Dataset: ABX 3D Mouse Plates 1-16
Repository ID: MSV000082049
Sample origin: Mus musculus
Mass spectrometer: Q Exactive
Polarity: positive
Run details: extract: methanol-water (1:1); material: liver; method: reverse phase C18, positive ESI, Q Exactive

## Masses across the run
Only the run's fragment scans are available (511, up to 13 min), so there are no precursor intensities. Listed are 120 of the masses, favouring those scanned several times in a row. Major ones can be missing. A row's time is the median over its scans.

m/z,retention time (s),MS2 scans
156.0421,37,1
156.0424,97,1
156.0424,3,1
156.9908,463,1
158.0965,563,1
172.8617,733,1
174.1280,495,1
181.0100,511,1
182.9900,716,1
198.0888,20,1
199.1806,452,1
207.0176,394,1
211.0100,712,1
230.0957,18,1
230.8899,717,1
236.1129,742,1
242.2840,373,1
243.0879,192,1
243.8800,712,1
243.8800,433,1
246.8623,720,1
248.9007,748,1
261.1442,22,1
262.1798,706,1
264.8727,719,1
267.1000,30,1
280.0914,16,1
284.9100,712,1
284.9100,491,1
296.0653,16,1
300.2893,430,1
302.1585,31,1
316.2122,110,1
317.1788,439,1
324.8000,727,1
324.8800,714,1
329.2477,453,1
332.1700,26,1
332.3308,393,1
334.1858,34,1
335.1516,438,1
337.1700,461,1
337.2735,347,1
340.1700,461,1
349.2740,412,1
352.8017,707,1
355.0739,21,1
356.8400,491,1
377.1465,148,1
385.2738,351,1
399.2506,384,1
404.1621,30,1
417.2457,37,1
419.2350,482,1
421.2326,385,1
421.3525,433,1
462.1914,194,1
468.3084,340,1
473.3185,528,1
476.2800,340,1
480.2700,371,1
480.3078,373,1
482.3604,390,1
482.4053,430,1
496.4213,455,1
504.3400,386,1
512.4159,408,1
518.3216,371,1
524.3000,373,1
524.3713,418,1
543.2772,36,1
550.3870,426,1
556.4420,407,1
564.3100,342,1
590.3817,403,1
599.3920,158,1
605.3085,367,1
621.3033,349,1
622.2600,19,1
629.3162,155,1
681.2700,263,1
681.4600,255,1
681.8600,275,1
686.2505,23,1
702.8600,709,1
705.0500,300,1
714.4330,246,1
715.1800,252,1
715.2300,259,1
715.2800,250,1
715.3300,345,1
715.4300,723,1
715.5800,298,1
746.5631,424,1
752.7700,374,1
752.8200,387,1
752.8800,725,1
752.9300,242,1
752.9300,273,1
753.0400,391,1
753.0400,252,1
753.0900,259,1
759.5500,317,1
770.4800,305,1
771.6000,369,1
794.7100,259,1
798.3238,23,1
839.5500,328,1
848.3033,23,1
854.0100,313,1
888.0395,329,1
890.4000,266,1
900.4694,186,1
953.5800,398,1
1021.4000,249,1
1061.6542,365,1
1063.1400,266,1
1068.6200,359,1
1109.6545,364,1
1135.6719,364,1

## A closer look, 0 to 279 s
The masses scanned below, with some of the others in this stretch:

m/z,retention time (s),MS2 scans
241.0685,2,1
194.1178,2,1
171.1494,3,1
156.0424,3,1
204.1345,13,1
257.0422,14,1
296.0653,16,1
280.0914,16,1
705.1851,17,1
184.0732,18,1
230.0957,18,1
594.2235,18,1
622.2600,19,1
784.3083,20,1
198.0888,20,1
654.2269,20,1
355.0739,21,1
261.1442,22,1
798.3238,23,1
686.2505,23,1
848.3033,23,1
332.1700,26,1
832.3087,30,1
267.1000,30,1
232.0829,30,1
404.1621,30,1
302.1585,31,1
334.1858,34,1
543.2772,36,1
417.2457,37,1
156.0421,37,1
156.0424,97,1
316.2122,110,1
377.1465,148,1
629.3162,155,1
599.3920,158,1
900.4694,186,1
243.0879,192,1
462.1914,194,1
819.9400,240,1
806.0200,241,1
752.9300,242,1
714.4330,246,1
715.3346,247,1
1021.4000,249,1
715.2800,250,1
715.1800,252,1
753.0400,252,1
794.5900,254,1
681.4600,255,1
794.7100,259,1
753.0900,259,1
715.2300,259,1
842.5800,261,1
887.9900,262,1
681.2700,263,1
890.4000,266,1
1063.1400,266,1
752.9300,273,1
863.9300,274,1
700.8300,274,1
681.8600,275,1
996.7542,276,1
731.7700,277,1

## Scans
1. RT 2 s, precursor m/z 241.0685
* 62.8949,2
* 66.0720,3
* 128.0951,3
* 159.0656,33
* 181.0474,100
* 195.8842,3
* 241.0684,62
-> Tentatively triacetin, CC(=O)OCC(COC(C)=O)OC(C)=O (C9H14O6, [M+Na]+). Confidence 0.55.
Candidates for C9H14O6 [M+Na]+, with the chance of each: triacetin, CC(=O)OCC(COC(C)=O)OC(C)=O, p=0.55; dimethyl 3-acetyloxypentanedioate, COC(=O)CC(CC(=O)OC)OC(C)=O, p=0.07; other, p=0.38
Assigned peaks: 159.0656: C7H11O4+; 181.0474: C7H10NaO4+; 241.0684: C9H14NaO6+ precursor

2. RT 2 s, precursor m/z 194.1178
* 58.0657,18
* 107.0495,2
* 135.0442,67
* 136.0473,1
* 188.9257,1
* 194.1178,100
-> Tentatively (4-carboxyphenyl)methyl-trimethylazanium, C[N+](C)(C)Cc1ccc(C(=O)O)cc1 (C11H16NO2, [M]+). Confidence 0.58.
Candidates for C11H16NO2 [M]+, with the chance of each: (4-carboxyphenyl)methyl-trimethylazanium, C[N+](C)(C)Cc1ccc(C(=O)O)cc1, p=0.58; (3-carboxyphenyl)methyl-trimethylazanium, C[N+](C)(C)Cc1cccc(C(=O)O)c1, p=0.06; other, p=0.36
Assigned peaks: 58.0657: C3H8N+; 135.0442: C8H7O2+; 194.1178: C11H16NO2+ precursor

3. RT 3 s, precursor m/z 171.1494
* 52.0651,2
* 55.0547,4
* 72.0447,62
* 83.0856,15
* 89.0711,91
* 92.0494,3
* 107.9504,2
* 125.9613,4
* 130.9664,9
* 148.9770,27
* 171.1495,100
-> C9H19N2O+; most likely C9H18N2O as [M+H]+. No structure assigned. Confidence 0.89.
Candidates for C9H18N2O [M+H]+, with the chance of each: 3-Cyclohexyl-1,1-dimethylurea, CN(C)C(=O)NC1CCCCC1, p=0.28; other, p=0.72
Assigned peaks: 55.0547: C4H7+; 72.0447: C3H6NO+; 83.0856: C6H11+; 89.0711: C3H9N2O+; 171.1495: C9H19N2O+ precursor

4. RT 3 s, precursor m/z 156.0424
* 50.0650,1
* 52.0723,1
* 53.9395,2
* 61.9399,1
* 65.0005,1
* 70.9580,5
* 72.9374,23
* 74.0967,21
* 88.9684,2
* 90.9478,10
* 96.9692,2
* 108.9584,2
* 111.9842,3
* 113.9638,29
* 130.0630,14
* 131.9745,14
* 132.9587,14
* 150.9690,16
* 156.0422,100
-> Reads as inorganic or metal-containing ion. A better scan would help confirm this. Confidence 0.78.

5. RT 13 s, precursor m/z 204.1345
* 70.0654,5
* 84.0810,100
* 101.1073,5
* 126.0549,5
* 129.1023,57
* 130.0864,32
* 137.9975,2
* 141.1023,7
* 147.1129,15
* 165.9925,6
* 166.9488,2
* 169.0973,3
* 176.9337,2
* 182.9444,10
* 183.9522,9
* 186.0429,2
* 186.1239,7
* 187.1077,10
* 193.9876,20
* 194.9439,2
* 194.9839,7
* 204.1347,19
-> Likely GK dipeptide, NCCCCC(NC(=O)CN)C(=O)O or a close isomer (C8H17N3O3, [M+H]+). Confidence 0.74. Likely class: Carboxylic acids and derivatives.
Assigned peaks: 70.0654: C4H8N+; 84.0810: C5H10N+; 101.1073: C5H13N2+; 126.0549: C6H8NO2+; 129.1023: C6H13N2O+; 130.0864: C6H12NO2+; 141.1023: C7H13N2O+; 147.1129: C6H15N2O2+; 186.1239: C8H16N3O2+; 187.1077: C8H15N2O3+; 204.1347: C8H18N3O3+ precursor

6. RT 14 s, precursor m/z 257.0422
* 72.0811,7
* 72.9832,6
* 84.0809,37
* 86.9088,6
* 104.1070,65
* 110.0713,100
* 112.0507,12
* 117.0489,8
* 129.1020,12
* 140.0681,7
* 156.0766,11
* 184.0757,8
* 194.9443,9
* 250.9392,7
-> Low-mass fragments fit 156.0766 C6H10N3O2+, 112.0507 C4H6N3O+, 110.0713 C5H8N3+, 72.0811 C4H10N+. Possible markers: 110.0713 (histidine immonium). No confident formula. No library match.

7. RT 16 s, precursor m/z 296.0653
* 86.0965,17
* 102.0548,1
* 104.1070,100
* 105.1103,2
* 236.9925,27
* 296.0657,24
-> Likely Glycero-3-phosphocholine, C[N+](C)(C)CCOP(=O)([O-])OCC(O)CO (C8H20NO6P, [M+K]+). Confidence 0.87. Likely class: Glycerophospholipids.
Candidates for C8H20NO6P [M+K]+, with the chance of each: Glycero-3-phosphocholine, C[N+](C)(C)CCOP(=O)([O-])OCC(O)CO, p=0.87; other, p=0.13
Assigned peaks: 86.0965: C5H12N+; 104.1070: C5H14NO+ choline; 236.9925: C5H11KO6P+ (*CCOP(=O)([O-])OCC(O)CO); 296.0657: C8H20KNO6P+ precursor

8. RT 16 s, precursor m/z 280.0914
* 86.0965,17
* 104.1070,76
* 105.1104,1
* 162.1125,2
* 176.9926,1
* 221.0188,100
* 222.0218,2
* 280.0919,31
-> Appears at about the same time as scan 7, and together they fit one molecule, C8H20NO6P, as [M+K]+ there and [M+Na]+ here. Glycero-3-phosphocholine, C[N+](C)(C)CCOP(=O)([O-])OCC(O)CO; C8H20NO6P, [M+Na]+. No standard was run. Confidence 0.98. Likely class: Glycerophospholipids.
Candidates for C8H20NO6P [M+Na]+, with the chance of each: Glycero-3-phosphocholine, C[N+](C)(C)CCOP(=O)([O-])OCC(O)CO, p=0.98; other, p=0.02
Assigned peaks: 86.0965: C5H12N+; 104.1070: C5H14NO+ choline; 221.0188: C5H11NaO6P+ (*CCOP(=O)([O-])OCC(O)CO); 280.0919: C8H20NNaO6P+ precursor

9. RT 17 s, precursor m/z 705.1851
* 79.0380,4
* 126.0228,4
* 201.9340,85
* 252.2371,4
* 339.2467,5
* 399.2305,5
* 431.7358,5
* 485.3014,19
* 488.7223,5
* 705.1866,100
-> Composition C27H38NaO20+; not identified further. A better scan would help confirm this. Much of the strong signal is not assigned to this ion.

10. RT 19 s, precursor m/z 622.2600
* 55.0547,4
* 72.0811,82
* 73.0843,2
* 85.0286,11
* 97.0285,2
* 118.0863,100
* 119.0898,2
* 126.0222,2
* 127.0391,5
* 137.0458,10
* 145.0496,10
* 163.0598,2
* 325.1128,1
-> Low-mass fragments fit 145.0496 C6H9O4+, 137.0458 C5H5N4O+, 118.0863 C5H12NO2+, 85.0286 C4H5O2+, 72.0811 C4H10N+. No confident formula. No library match.

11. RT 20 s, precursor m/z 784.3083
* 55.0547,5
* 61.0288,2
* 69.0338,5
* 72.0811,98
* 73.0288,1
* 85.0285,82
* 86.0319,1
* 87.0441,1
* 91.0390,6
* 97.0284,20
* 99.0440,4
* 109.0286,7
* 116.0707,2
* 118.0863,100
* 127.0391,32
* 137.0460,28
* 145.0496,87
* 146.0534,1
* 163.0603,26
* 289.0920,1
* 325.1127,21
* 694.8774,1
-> Low-mass fragments fit 163.0603 C6H11O5+, 145.0496 C6H9O4+, 137.0460 C5H5N4O+, 127.0391 C6H7O3+, 118.0863 C5H12NO2+, 109.0286 C6H5O2+, 97.0284 C5H5O2+, 91.0390 C3H7O3+, 85.0285 C4H5O2+, 72.0811 C4H10N+, 55.0547 C4H7+. Possible markers: 163.0603 (hexose oxonium). No confident formula. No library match.

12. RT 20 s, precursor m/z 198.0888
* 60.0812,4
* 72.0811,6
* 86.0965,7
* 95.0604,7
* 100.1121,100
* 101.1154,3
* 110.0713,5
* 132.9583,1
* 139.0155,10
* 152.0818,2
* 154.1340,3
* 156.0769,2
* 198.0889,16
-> Ion formula probably C6H17NO4P+. Confidence 0.66.
Assigned peaks: 72.0811: C4H10N+; 86.0965: C5H12N+; 100.1121: C6H14N+; 139.0155: C3H8O4P+; 198.0889: C6H17NO4P+ precursor

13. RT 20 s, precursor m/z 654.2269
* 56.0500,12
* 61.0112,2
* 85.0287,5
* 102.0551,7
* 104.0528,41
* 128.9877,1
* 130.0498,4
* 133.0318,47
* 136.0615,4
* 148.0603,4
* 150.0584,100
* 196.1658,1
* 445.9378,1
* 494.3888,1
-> Low-mass fragments fit 102.0551 C4H8NO2+, 56.0500 C3H6N+. Tentative formulas, best first: C36H36N3O7S+, score 0.14. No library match.

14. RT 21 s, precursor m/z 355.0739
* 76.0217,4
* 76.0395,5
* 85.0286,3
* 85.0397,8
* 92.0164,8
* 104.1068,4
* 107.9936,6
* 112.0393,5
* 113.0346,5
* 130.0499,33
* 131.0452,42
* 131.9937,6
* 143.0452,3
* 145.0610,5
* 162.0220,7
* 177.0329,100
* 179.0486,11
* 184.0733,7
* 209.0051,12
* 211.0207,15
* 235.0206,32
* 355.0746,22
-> Likely Cys-Gly disulfide, NC(CSSCC(N)C(=O)NCC(=O)O)C(=O)NCC(=O)O or a close isomer (C10H18N4O6S2, [M+H]+). Confidence 0.74. Likely class: Carboxylic acids and derivatives.
Assigned peaks: 76.0217: C2H6NS+; 76.0395: C2H6NO2+; 85.0397: C3H5N2O+; 92.0164: C2H6NOS+; 112.0393: C5H6NO2+; 113.0346: C4H5N2O2+; 130.0499: C5H8NO3+; 131.0452: C4H7N2O3+; 145.0610: C5H9N2O3+; 162.0220: C5H8NO3S+; 177.0329: C5H9N2O3S+; 179.0486: C5H11N2O3S+; 209.0051: C5H9N2O3S2+; 211.0207: C5H11N2O3S2+; 235.0206: C7H11N2O3S2+; 355.0746: C10H19N4O6S2+ precursor

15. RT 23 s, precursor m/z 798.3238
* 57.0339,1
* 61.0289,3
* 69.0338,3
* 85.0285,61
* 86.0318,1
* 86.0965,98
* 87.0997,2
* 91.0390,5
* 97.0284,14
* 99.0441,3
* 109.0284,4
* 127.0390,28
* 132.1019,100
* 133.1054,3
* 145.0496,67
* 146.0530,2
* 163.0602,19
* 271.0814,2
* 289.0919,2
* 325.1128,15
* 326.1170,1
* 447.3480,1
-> Ion formula probably C30H56NO23+. Confidence 0.72.
Assigned peaks: 85.0285: C4H5O2+; 86.0965: C5H12N+; 91.0390: C3H7O3+; 97.0284: C5H5O2+; 109.0284: C6H5O2+; 127.0390: C6H7O3+; 132.1019: C6H14NO2+; 145.0496: C6H9O4+; 163.0602: C6H11O5+; 325.1128: C12H21O10+

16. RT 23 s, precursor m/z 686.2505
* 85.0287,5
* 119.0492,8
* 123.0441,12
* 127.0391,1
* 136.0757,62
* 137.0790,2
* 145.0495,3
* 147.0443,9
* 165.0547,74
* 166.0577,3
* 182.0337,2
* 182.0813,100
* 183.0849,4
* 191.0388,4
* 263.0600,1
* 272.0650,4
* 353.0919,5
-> Low-mass fragments fit 136.0757 C8H10NO+, 123.0441 C7H7O2+. Possible markers: 136.0757 (tyrosine immonium). No confident formula. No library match.

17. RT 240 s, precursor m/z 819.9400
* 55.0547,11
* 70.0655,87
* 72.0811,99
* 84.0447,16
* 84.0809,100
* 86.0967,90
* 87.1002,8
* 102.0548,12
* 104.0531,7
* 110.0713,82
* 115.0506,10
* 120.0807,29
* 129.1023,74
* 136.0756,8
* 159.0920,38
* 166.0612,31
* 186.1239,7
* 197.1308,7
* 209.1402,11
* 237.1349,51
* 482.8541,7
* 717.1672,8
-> Low-mass fragments fit 159.0920 C10H11N2+, 136.0756 C8H10NO+, 129.1023 C6H13N2O+, 120.0807 C8H10N+, 115.0506 C4H7N2O2+, 110.0713 C5H8N3+, 102.0548 C4H8NO2+, 86.0967 C5H12N+, 84.0809 C5H10N+, 84.0447 C4H6NO+, 72.0811 C4H10N+, 70.0655 C4H8N+, 55.0547 C4H7+. Possible markers: 159.0920 (tryptophan immonium), 120.0807 (phenylalanine immonium), 110.0713 (histidine immonium). No confident formula. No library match.

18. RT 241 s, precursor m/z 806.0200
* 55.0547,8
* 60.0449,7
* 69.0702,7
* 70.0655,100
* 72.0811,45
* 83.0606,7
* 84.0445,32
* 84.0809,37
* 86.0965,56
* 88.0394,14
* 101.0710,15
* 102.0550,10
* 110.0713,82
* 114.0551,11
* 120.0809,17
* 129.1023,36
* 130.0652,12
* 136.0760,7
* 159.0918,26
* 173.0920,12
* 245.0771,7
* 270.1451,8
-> Low-mass fragments fit 173.0920 C7H13N2O3+, 159.0918 C10H11N2+, 136.0760 C8H10NO+, 130.0652 C9H8N+, 129.1023 C6H13N2O+, 120.0809 C8H10N+, 114.0551 C5H8NO2+, 110.0713 C5H8N3+, 102.0550 C4H8NO2+, 101.0710 C4H9N2O+, 88.0394 C3H6NO2+, 86.0965 C5H12N+, 84.0809 C5H10N+, 84.0445 C4H6NO+, 83.0606 C4H7N2+, 72.0811 C4H10N+, 70.0655 C4H8N+, 69.0702 C5H9+, 60.0449 C2H6NO+, 55.0547 C4H7+. Possible markers: 159.0918 (tryptophan immonium), 120.0809 (phenylalanine immonium), 110.0713 (histidine immonium). No confident formula. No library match.

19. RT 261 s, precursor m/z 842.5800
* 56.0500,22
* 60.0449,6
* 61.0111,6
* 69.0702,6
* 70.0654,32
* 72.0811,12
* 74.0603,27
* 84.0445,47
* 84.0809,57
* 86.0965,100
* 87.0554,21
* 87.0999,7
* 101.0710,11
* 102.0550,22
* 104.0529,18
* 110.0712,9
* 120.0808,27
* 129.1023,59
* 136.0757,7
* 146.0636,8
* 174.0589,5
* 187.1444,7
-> Low-mass fragments fit 136.0757 C8H10NO+, 129.1023 C6H13N2O+, 120.0808 C8H10N+, 110.0712 C5H8N3+, 102.0550 C4H8NO2+, 101.0710 C4H9N2O+, 87.0554 C3H7N2O+, 86.0965 C5H12N+, 84.0809 C5H10N+, 84.0445 C4H6NO+, 74.0603 C3H8NO+, 72.0811 C4H10N+, 70.0654 C4H8N+, 69.0702 C5H9+, 60.0449 C2H6NO+, 56.0500 C3H6N+. Possible markers: 120.0808 (phenylalanine immonium), 86.0965 (leucine or isoleucine immonium), 84.0809 (lysine or pipecolate immonium). No confident formula. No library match.

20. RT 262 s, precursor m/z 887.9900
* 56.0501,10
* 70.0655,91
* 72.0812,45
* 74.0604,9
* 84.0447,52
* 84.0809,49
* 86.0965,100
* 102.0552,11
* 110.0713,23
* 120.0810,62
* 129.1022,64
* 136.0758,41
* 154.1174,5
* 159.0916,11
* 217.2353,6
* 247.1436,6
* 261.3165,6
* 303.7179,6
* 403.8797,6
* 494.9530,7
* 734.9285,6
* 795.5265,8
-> Low-mass fragments fit 159.0916 C10H11N2+, 136.0758 C8H10NO+, 129.1022 C6H13N2O+, 120.0810 C8H10N+, 110.0713 C5H8N3+, 102.0552 C4H8NO2+, 86.0965 C5H12N+, 84.0809 C5H10N+, 84.0447 C4H6NO+, 74.0604 C3H8NO+, 72.0812 C4H10N+, 70.0655 C4H8N+, 56.0501 C3H6N+. Possible markers: 136.0758 (tyrosine immonium), 120.0810 (phenylalanine immonium), 110.0713 (histidine immonium). No confident formula. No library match.

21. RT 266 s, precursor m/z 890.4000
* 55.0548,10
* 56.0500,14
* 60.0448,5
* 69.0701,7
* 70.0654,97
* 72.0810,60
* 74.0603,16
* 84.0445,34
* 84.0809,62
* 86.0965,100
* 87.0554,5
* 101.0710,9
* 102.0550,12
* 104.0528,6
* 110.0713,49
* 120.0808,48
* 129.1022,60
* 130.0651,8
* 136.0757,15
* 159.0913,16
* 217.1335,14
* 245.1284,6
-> Low-mass fragments fit 159.0913 C10H11N2+, 136.0757 C8H10NO+, 130.0651 C9H8N+, 129.1022 C6H13N2O+, 120.0808 C8H10N+, 110.0713 C5H8N3+, 102.0550 C4H8NO2+, 101.0710 C4H9N2O+, 86.0965 C5H12N+, 84.0809 C5H10N+, 84.0445 C4H6NO+, 74.0603 C3H8NO+, 72.0810 C4H10N+, 70.0654 C4H8N+, 69.0701 C5H9+, 60.0448 C2H6NO+, 56.0500 C3H6N+, 55.0548 C4H7+. Possible markers: 159.0913 (tryptophan immonium), 120.0808 (phenylalanine immonium), 110.0713 (histidine immonium). No confident formula. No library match.

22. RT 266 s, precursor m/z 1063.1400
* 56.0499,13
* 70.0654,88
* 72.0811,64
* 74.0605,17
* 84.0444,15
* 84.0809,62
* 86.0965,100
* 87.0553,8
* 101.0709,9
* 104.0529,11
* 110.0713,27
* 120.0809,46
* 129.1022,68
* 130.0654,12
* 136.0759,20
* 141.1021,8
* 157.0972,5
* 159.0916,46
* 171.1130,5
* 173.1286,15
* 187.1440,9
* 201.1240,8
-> Low-mass fragments fit 173.1286 C8H17N2O2+, 159.0916 C10H11N2+, 141.1021 C7H13N2O+, 136.0759 C8H10NO+, 130.0654 C9H8N+, 129.1022 C6H13N2O+, 120.0809 C8H10N+, 110.0713 C5H8N3+, 101.0709 C4H9N2O+, 87.0553 C3H7N2O+, 86.0965 C5H12N+, 84.0809 C5H10N+, 84.0444 C4H6NO+, 74.0605 C3H8NO+, 72.0811 C4H10N+, 70.0654 C4H8N+, 56.0499 C3H6N+. Possible markers: 159.0916 (tryptophan immonium), 136.0759 (tyrosine immonium), 120.0809 (phenylalanine immonium). No confident formula. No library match.

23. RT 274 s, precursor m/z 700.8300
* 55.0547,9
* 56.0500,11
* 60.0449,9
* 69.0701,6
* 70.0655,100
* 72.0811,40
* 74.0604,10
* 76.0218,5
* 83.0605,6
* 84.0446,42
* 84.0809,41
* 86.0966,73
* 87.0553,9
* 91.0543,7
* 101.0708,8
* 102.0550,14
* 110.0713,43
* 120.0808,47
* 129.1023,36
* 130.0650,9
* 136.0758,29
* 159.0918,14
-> Low-mass fragments fit 159.0918 C10H11N2+, 136.0758 C8H10NO+, 130.0650 C9H8N+, 129.1023 C6H13N2O+, 120.0808 C8H10N+, 110.0713 C5H8N3+, 102.0550 C4H8NO2+, 101.0708 C4H9N2O+, 91.0543 C7H7+, 87.0553 C3H7N2O+, 86.0966 C5H12N+, 84.0809 C5H10N+, 84.0446 C4H6NO+, 83.0605 C4H7N2+, 74.0604 C3H8NO+, 72.0811 C4H10N+, 70.0655 C4H8N+, 69.0701 C5H9+, 60.0449 C2H6NO+, 56.0500 C3H6N+, 55.0547 C4H7+. Possible markers: 136.0758 (tyrosine immonium), 120.0808 (phenylalanine immonium), 110.0713 (histidine immonium). No confident formula. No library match.

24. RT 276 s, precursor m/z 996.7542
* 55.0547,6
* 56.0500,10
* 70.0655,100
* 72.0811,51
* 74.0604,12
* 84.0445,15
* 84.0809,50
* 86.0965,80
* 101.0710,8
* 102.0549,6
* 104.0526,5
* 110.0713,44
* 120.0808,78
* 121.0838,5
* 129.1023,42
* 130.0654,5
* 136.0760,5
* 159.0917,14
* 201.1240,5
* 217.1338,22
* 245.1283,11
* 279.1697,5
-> Low-mass fragments fit 159.0917 C10H11N2+, 129.1023 C6H13N2O+, 120.0808 C8H10N+, 110.0713 C5H8N3+, 102.0549 C4H8NO2+, 101.0710 C4H9N2O+, 86.0965 C5H12N+, 84.0809 C5H10N+, 84.0445 C4H6NO+, 74.0604 C3H8NO+, 72.0811 C4H10N+, 70.0655 C4H8N+, 56.0500 C3H6N+, 55.0547 C4H7+. Possible markers: 120.0808 (phenylalanine immonium), 110.0713 (histidine immonium), 86.0965 (leucine or isoleucine immonium). No confident formula. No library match.

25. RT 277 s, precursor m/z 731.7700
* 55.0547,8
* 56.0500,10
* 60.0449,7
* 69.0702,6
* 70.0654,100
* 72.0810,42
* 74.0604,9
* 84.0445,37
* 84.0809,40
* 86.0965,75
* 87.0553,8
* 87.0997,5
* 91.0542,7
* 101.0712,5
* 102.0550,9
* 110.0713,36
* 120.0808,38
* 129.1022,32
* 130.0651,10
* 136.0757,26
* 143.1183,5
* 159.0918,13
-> Low-mass fragments fit 159.0918 C10H11N2+, 143.1183 C7H15N2O+, 136.0757 C8H10NO+, 130.0651 C9H8N+, 129.1022 C6H13N2O+, 120.0808 C8H10N+, 110.0713 C5H8N3+, 102.0550 C4H8NO2+, 101.0712 C4H9N2O+, 91.0542 C7H7+, 87.0553 C3H7N2O+, 86.0965 C5H12N+, 84.0809 C5H10N+, 84.0445 C4H6NO+, 74.0604 C3H8NO+, 72.0810 C4H10N+, 70.0654 C4H8N+, 69.0702 C5H9+, 60.0449 C2H6NO+, 56.0500 C3H6N+, 55.0547 C4H7+. Possible markers: 136.0757 (tyrosine immonium), 120.0808 (phenylalanine immonium), 110.0713 (histidine immonium). No confident formula. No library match.

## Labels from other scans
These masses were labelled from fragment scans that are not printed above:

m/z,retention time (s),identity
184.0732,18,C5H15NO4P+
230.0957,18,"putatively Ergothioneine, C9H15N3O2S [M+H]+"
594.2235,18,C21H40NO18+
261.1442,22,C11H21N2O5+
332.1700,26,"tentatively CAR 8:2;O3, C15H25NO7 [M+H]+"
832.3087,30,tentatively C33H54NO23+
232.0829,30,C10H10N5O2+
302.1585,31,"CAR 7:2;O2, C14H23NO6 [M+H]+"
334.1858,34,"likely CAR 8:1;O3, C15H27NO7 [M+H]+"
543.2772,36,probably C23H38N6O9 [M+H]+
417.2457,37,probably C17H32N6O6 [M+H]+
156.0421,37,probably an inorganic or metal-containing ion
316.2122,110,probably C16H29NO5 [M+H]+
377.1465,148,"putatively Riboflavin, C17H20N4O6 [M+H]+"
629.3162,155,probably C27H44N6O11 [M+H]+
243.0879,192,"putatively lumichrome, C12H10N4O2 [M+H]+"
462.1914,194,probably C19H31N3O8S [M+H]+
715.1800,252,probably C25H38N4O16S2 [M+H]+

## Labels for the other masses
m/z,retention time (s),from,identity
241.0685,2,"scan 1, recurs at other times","tentatively triacetin, C9H14O6 [M+Na]+ (perhaps background, or a peak's tail)"
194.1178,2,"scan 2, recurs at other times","tentatively (4-carboxyphenyl)methyl-trimethylazanium, C11H16NO2 [M]+, usually a lab contaminant (perhaps background, or a peak's tail)"
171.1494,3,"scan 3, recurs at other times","probably C9H18N2O [M+H]+ (perhaps background, or a peak's tail)"
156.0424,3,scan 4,probably an inorganic or metal-containing ion
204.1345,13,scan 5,"likely GK dipeptide or an isomer, C8H17N3O3 [M+H]+"
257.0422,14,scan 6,unlabelled
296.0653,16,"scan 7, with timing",probably [M+K]+ of the molecule that gives 280.0914 (Glycero-3-phosphocholine)
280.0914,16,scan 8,"Glycero-3-phosphocholine, C8H20NO6P [M+Na]+"
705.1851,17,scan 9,probably C27H38NaO20+ (the spectrum may be mixed)
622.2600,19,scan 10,unlabelled
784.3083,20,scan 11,unlabelled
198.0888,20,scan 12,tentatively C6H17NO4P+
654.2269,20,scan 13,unlabelled
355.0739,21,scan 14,"likely Cys-Gly disulfide or an isomer, C10H18N4O6S2 [M+H]+"
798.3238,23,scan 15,tentatively C30H56NO23+
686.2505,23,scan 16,unlabelled
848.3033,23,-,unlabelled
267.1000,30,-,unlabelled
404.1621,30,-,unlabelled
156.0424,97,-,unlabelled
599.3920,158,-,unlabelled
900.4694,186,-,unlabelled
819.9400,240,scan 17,unlabelled
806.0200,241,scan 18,unlabelled
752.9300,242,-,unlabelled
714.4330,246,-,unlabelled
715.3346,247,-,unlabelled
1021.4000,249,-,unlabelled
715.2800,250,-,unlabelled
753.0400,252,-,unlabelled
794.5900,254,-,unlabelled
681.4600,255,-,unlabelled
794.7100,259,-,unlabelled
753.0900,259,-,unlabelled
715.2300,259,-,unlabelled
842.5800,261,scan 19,unlabelled
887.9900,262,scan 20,unlabelled
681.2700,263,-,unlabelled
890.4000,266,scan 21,unlabelled
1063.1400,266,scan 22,unlabelled
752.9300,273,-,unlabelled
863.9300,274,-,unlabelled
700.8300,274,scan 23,unlabelled
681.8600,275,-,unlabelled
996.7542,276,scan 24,unlabelled
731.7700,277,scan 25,unlabelled

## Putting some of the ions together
- At 16 s, 2 masses probably come from one molecule, Glycero-3-phosphocholine (C8H20NO6P): 280.0914 [M+Na]+ and 296.0653 [M+K]+.